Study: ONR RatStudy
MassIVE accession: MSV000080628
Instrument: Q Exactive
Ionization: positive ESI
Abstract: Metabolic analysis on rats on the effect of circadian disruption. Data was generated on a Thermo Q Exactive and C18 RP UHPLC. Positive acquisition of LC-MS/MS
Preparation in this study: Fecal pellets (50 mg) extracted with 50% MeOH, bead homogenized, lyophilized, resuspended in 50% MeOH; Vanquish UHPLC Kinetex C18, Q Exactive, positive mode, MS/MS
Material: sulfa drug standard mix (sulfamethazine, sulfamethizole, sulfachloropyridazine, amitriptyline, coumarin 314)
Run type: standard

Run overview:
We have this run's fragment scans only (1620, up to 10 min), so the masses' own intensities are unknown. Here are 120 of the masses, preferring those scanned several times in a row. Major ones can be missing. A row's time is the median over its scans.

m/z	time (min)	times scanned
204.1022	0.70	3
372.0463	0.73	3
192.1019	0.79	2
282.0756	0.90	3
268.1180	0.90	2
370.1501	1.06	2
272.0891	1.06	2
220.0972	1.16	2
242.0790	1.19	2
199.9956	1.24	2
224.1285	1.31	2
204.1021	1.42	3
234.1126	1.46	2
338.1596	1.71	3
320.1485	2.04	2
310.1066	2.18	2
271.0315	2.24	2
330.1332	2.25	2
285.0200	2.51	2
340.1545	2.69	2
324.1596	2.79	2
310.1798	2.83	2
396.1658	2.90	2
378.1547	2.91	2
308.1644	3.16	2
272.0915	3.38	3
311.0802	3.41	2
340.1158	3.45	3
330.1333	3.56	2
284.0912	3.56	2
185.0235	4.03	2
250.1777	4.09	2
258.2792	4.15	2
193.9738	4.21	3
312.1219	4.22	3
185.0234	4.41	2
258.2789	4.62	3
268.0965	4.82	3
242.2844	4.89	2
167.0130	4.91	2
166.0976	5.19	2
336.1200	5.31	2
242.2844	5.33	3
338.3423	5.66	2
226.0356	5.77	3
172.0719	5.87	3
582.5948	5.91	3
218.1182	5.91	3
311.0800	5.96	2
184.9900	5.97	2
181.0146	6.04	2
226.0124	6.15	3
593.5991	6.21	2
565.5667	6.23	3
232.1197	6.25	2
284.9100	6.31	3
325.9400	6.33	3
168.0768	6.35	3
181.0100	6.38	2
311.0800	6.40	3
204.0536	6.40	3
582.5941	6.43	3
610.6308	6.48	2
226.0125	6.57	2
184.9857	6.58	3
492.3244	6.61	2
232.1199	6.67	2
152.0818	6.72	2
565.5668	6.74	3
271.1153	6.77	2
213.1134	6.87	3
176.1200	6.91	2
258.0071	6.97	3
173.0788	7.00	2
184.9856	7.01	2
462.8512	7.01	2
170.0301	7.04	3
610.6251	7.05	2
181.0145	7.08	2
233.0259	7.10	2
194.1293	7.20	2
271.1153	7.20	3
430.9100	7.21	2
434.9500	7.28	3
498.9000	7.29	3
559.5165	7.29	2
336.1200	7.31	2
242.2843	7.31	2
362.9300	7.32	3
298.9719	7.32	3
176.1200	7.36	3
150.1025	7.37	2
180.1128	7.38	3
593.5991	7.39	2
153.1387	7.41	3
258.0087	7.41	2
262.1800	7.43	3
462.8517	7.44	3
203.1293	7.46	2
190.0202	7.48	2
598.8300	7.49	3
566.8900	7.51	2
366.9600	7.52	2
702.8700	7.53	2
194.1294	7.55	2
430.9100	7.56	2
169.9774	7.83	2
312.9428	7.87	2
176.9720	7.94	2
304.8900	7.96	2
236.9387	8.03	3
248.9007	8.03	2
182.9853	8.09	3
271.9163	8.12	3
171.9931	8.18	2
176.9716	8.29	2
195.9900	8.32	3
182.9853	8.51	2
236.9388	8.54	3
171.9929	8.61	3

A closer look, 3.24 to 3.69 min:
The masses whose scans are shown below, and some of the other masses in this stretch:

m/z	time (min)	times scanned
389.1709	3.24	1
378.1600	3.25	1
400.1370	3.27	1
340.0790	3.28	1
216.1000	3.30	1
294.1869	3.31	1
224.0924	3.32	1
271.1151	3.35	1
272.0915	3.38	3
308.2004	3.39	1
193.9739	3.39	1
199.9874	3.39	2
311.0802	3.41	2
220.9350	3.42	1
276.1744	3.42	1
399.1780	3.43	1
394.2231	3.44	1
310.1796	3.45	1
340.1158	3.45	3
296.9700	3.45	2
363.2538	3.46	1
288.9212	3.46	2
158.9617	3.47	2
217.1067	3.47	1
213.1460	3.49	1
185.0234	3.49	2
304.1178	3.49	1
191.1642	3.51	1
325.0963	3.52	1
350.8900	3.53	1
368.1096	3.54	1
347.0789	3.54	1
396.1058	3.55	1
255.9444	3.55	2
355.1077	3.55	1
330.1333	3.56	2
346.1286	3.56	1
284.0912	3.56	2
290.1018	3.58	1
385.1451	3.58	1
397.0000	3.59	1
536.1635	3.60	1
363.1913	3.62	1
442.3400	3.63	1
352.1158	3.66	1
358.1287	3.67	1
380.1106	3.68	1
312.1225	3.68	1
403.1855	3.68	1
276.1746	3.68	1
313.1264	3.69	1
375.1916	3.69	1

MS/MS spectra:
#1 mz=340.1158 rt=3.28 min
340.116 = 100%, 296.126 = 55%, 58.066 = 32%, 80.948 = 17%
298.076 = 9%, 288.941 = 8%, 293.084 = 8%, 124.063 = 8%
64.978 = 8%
Ion C17H19NNaO5+, likely [M+Na]+ of C17H19NO5; structure open. Another ion of the same compound would help confirm this. Confidence 0.82.
Peaks: 340.116: C17H19NNaO5+ (precursor); 296.126: C16H19NNaO3+ (CO2 lost); 58.066: C3H8N+

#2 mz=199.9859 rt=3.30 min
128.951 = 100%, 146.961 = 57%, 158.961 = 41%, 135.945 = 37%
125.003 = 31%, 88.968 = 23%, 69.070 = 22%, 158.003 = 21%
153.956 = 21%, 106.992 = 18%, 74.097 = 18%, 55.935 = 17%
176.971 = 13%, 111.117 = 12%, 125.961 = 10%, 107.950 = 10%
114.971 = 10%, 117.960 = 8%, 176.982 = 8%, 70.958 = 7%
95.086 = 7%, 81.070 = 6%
Likely inorganic or metal-containing ion. Confidence 0.80.

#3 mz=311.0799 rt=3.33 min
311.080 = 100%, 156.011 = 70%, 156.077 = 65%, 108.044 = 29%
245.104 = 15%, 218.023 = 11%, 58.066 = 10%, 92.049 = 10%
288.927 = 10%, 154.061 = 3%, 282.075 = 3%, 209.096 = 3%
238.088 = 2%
Putatively Sulfadimethoxine (C12H14N4O4S, [M+H]+): COc1cc(NS(=O)(=O)c2ccc(N)cc2)nc(OC)n1 Alternative with the same formula: Sulfadoxine (COc1ncnc(NS(=O)(=O)c2ccc(N)cc2)c1OC). (Benzenoids / Benzene and substituted derivatives).
Peaks: 311.080: C12H15N4O4S+ (precursor); 245.104: C12H13N4O2+ (H2O2S lost); 218.023: C6H8N3O4S+ (C6H7N lost); 156.077: C6H10N3O2+; 156.011: C6H6NO2S+; 154.061: C6H8N3O2+; 108.044: C6H6NO+; 92.049: C6H6N+

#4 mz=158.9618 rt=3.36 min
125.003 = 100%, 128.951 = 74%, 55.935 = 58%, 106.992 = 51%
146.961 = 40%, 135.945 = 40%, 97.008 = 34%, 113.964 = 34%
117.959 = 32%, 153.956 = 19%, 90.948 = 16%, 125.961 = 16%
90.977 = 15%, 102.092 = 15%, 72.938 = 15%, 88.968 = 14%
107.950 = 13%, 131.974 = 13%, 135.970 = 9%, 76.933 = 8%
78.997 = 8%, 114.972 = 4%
Likely salt cluster ion. Confidence 0.80.

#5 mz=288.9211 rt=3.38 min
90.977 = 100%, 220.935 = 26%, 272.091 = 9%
Likely inorganic or metal-containing ion. Confidence 0.80.

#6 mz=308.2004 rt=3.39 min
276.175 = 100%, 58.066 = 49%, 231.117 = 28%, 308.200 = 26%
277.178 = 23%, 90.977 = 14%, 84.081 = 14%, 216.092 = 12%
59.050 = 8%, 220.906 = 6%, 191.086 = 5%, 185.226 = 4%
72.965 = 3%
Ion formula probably C21H26NO+. Confidence 0.70.
Possible structures for C21H25NO [M+H]+ (probability): 14% COC1(CCCN(C)C)c2ccccc2C=Cc2ccccc21 (in silico); 86% something else
Peaks: 308.200: C21H26NO+ (precursor); 276.175: C20H22N+ (CH4O lost); 231.117: C18H15+; 191.086: C15H11+; 84.081: C5H10N+; 59.050: C3H7O+; 58.066: C3H8N+

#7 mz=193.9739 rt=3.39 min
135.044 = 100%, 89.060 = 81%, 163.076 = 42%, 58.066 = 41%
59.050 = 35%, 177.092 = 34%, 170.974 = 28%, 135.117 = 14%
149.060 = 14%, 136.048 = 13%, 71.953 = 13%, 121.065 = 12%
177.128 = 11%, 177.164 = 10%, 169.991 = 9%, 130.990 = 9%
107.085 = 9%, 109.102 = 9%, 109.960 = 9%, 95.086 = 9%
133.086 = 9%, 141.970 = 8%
Unassigned.

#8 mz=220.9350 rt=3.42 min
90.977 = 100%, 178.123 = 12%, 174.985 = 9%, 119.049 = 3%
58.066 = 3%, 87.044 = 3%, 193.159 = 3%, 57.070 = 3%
Likely inorganic or metal-containing ion. This scan alone may not settle the call. Confidence 0.76.

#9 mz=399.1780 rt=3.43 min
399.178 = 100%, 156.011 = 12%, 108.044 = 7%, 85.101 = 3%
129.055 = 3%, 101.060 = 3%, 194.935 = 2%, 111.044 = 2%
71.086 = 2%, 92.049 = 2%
Ion formula C21H28NaO6+; adduct and structure open. Another ion of the same compound would help confirm this.

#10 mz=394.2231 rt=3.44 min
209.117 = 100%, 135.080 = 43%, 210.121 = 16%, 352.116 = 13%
Likely Bisphenol A bis(2,3-dihydroxypropyl) ether, CC(C)(c1ccc(OCC(O)CO)cc1)c1ccc(OCC(O)CO)cc1 (C21H28O6, [M+NH4]+). Confidence 0.90. Class: Benzene and substituted derivatives.
Possible structures for C21H28O6 [M+NH4]+ (probability): 90% Bisphenol A bis(2,3-dihydroxypropyl) ether, CC(C)(c1ccc(OCC(O)CO)cc1)c1ccc(OCC(O)CO)cc1; 10% something else
Peaks: 209.117: C12H17O3+ (piece *C(C)(C)c1ccc(OCC(O)CO)cc1); 135.080: C9H11O+

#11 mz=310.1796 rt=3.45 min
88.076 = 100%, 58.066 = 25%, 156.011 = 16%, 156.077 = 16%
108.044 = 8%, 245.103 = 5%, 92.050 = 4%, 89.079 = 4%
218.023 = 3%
Ion formula probably C20H24NO2+. Confidence 0.68.
Peaks: 108.044: C6H6NO+; 88.076: C4H10NO+; 58.066: C3H8N+

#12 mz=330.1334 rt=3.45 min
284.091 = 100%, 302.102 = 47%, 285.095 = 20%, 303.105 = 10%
Ion C18H20NO5+, likely [M+H]+ of C18H19NO5; structure open. Confidence 0.98.
Peaks: 302.102: C16H16NO5+ (C2H4 lost); 284.091: C16H14NO4+ (C2H6O lost)

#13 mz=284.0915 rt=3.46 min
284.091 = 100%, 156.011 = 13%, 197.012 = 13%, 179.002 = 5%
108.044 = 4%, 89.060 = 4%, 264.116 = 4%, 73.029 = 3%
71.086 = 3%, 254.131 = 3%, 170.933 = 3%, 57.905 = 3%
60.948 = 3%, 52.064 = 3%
Ranked ion formulas (unconfirmed): C8H18N3O6S+ 0.09. Fragments with one fitting formula: 89.060 C4H9O2+, 73.029 C3H5O2+, 71.086 C5H11+. Commonly read as 89.060 (polyethylene glycol unit), though other structures fit.

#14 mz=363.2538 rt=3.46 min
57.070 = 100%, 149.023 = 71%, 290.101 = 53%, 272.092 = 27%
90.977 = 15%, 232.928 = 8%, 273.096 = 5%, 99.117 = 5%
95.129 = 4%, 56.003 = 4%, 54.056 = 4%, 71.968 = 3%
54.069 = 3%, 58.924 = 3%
Ion formula C22H35O4+; adduct and structure open. This scan alone may not settle the call. Confidence 0.93.
Possible structures for C22H34O4 [M+H]+ (probability): 27% Diisoheptyl phthalate, CC(C)CCCCOC(=O)c1ccccc1C(=O)OCCCCC(C)C; 11% Diheptyl phthalate, CCCCCCCOC(=O)c1ccccc1C(=O)OCCCCCCC; 62% something else
Peaks: 149.023: C8H5O3+; 99.117: C7H15+; 57.070: C4H9+

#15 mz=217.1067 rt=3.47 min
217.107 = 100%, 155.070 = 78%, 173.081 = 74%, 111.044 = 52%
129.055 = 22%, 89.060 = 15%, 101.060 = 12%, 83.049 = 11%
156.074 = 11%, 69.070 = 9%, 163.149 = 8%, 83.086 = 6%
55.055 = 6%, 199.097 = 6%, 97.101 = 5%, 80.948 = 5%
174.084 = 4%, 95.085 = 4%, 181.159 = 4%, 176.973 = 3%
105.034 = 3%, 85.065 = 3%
Tentatively Lactone G (AA-DEG), O=C1CCCCC(=O)OCCOCCO1 or a related isomer (C10H16O5, [M+H]+). Confidence 0.61.
Possible structures for C10H16O5 [M+H]+ (probability): 48% Lactone G (AA-DEG), O=C1CCCCC(=O)OCCOCCO1; 52% something else
Peaks: 217.107: C10H17O5+ (precursor); 199.097: C10H15O4+ (H2O lost); 173.081: C8H13O4+ (C2H4O lost); 155.070: C8H11O3+ (C2H6O2 lost); 129.055: C6H9O3+ (C4H8O2 lost); 111.044: C6H7O2+; 105.034: C7H5O+; 101.060: C5H9O2+; 97.101: C7H13+; 95.085: C7H11+; 89.060: C4H9O2+; 85.065: C5H9O+; 83.086: C6H11+; 83.049: C5H7O+; 69.070: C5H9+; 55.055: C4H7+

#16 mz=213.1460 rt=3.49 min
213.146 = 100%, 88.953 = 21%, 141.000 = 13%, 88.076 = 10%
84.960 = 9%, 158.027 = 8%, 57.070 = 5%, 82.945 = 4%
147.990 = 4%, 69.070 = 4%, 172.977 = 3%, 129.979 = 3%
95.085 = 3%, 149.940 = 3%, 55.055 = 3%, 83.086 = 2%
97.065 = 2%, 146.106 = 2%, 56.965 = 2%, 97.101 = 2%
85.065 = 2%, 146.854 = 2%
Ion formula C10H22NaO3+; adduct and structure open. Another ion of the same compound would help confirm this.

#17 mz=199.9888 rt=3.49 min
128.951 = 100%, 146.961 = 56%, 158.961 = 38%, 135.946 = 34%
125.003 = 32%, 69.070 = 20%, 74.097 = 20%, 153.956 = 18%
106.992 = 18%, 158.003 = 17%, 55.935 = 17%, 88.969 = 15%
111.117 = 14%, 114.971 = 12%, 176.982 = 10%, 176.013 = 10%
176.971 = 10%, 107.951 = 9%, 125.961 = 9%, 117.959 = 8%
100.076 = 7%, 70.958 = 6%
Likely inorganic or metal-containing ion. Confidence 0.80.

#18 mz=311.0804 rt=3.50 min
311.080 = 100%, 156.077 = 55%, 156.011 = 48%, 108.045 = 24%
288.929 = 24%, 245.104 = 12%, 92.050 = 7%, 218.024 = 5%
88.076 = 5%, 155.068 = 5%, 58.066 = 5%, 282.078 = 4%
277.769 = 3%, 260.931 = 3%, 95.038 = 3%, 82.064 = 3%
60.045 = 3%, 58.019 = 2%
Level 3: C12H14N4O4S | [M+H]+ | Sulfadimethoxine or isomer | COc1cc(NS(=O)(=O)c2ccc(N)cc2)nc(OC)n1 Alternative with the same formula: Sulfadoxine (COc1ncnc(NS(=O)(=O)c2ccc(N)cc2)c1OC). Class: Benzenoids / Benzene and substituted derivatives.
Peaks: 311.080: C12H15N4O4S+ (precursor); 245.104: C12H13N4O2+ (H2O2S lost); 218.024: C6H8N3O4S+ (C6H7N lost); 156.077: C6H10N3O2+; 156.011: C6H6NO2S+; 108.045: C6H6NO+; 92.050: C6H6N+

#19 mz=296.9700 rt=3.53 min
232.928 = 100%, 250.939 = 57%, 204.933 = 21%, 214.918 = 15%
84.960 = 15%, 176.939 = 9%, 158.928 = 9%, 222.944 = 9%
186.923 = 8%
Likely inorganic or metal-containing ion. Confidence 0.80.

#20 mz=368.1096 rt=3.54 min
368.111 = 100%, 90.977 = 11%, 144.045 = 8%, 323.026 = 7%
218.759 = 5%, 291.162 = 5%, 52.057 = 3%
Ion formula C18H19NNaO6+; adduct and structure open. Another ion of the same compound would help confirm this.

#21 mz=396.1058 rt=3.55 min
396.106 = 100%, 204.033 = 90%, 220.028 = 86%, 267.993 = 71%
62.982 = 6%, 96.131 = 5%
Ion formula probably C19H19NNaO7+. Another ion of the same compound would help confirm this.

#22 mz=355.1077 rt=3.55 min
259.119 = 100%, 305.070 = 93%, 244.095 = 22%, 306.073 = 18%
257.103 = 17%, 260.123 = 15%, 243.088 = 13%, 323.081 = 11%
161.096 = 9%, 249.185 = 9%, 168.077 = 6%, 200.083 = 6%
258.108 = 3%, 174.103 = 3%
Ion C14H19N4O5S+, likely [M+H]+ of C14H18N4O5S; structure open. Confidence 0.96.
Peaks: 323.081: C13H15N4O4S+ (CH4O lost); 305.070: C13H13N4O3S+; 259.119: C13H15N4O2+ (CH4O3S lost); 257.103: C13H13N4O2+; 243.088: C12H11N4O2+; 200.083: C11H10N3O+; 168.077: C7H10N3O2+; 161.096: C11H13O+

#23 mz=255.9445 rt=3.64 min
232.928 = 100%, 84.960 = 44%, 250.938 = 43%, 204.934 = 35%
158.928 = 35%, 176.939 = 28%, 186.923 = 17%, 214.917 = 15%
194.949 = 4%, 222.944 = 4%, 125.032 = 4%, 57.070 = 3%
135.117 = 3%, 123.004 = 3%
Likely inorganic or metal-containing ion. Confidence 0.80.

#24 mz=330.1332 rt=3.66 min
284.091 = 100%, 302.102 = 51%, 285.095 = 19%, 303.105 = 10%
Ion C18H20NO5+, likely [M+H]+ of C18H19NO5; structure open. Confidence 0.98.
Peaks: 302.102: C16H16NO5+ (C2H4 lost); 284.091: C16H14NO4+ (C2H6O lost)

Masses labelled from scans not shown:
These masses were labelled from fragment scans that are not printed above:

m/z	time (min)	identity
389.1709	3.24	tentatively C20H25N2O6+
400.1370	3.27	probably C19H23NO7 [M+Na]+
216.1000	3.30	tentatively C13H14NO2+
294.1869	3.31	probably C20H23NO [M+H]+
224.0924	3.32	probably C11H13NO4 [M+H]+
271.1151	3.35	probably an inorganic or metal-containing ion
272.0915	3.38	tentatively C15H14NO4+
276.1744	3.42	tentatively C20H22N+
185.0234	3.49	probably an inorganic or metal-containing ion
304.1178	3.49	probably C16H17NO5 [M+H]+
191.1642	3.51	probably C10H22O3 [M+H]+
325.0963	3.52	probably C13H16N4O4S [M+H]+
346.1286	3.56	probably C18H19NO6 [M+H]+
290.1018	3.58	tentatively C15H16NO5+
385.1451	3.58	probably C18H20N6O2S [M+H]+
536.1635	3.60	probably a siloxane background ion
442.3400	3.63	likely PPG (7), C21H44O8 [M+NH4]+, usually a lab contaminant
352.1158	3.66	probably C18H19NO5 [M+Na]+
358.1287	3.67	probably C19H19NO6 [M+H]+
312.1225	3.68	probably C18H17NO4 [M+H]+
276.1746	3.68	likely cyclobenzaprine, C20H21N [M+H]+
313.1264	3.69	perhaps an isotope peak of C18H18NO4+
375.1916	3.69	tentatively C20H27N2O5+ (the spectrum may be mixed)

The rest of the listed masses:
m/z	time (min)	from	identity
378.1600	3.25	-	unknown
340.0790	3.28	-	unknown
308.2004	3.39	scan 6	tentatively C21H26NO+
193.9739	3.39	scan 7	unknown
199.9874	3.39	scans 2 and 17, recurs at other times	probably an inorganic or metal-containing ion (perhaps background, or a peak's tail)
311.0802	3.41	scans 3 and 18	putatively Sulfadimethoxine or an isomer, C12H14N4O4S [M+H]+, often an added standard
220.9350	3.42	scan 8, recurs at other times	probably an inorganic or metal-containing ion (perhaps background, or a peak's tail)
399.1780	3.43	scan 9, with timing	probably [M+Na]+ of the molecule that gives 394.2231 (likely Bisphenol A bis(2,3-dihydroxypropyl) ether), usually a lab contaminant
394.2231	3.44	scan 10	likely Bisphenol A bis(2,3-dihydroxypropyl) ether, C21H28O6 [M+NH4]+, usually a lab contaminant
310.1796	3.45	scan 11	tentatively C20H24NO2+
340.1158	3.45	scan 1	probably C17H19NO5 [M+Na]+
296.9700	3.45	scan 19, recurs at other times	probably an inorganic or metal-containing ion (perhaps background, or a peak's tail)
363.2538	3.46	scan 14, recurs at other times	probably C22H35O4+ (perhaps background, or a peak's tail)
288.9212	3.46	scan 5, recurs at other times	probably an inorganic or metal-containing ion (perhaps background, or a peak's tail)
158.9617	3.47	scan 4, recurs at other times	probably a salt cluster ion (perhaps background, or a peak's tail)
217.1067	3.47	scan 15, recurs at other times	tentatively Lactone G (AA-DEG) or an isomer, C10H16O5 [M+H]+, usually a lab contaminant (perhaps background, or a peak's tail)
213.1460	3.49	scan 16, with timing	probably [M+Na]+ of the molecule that gives 191.1642 (C10H22O3)
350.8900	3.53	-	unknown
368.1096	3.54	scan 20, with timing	probably [M+Na]+ of the molecule that gives 346.1286 (C18H19NO6)
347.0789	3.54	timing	probably [M+Na]+ of the molecule that gives 325.0963 (C13H16N4O4S)
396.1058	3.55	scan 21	tentatively C19H19NNaO7+
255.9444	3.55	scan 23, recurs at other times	probably an inorganic or metal-containing ion (perhaps background, or a peak's tail)
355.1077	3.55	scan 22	probably C14H18N4O5S [M+H]+
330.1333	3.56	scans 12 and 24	probably C18H19NO5 [M+H]+
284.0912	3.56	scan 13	unknown
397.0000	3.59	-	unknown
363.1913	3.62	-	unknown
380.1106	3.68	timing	probably [M+Na]+ of the molecule that gives 358.1287 (C19H19NO6)
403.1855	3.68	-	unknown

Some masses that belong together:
- At 3.44 min, 2 masses probably come from one molecule, likely Bisphenol A bis(2,3-dihydroxypropyl) ether (C21H28O6), usually a lab contaminant: 394.2231 [M+NH4]+ and 399.1780 [M+Na]+.
- At 3.51 min, 2 masses probably come from one molecule, C10H22O3: 191.1642 [M+H]+ and 213.1460 [M+Na]+.
- At 3.52 min, 2 masses probably come from one molecule, C13H16N4O4S: 325.0963 [M+H]+ and 347.0789 [M+Na]+.
- At 3.56 min, 2 masses probably come from one molecule, C18H19NO6: 346.1286 [M+H]+ and 368.1096 [M+Na]+.
- At 3.67 min, 2 masses probably come from one molecule, C19H19NO6: 358.1287 [M+H]+ and 380.1106 [M+Na]+.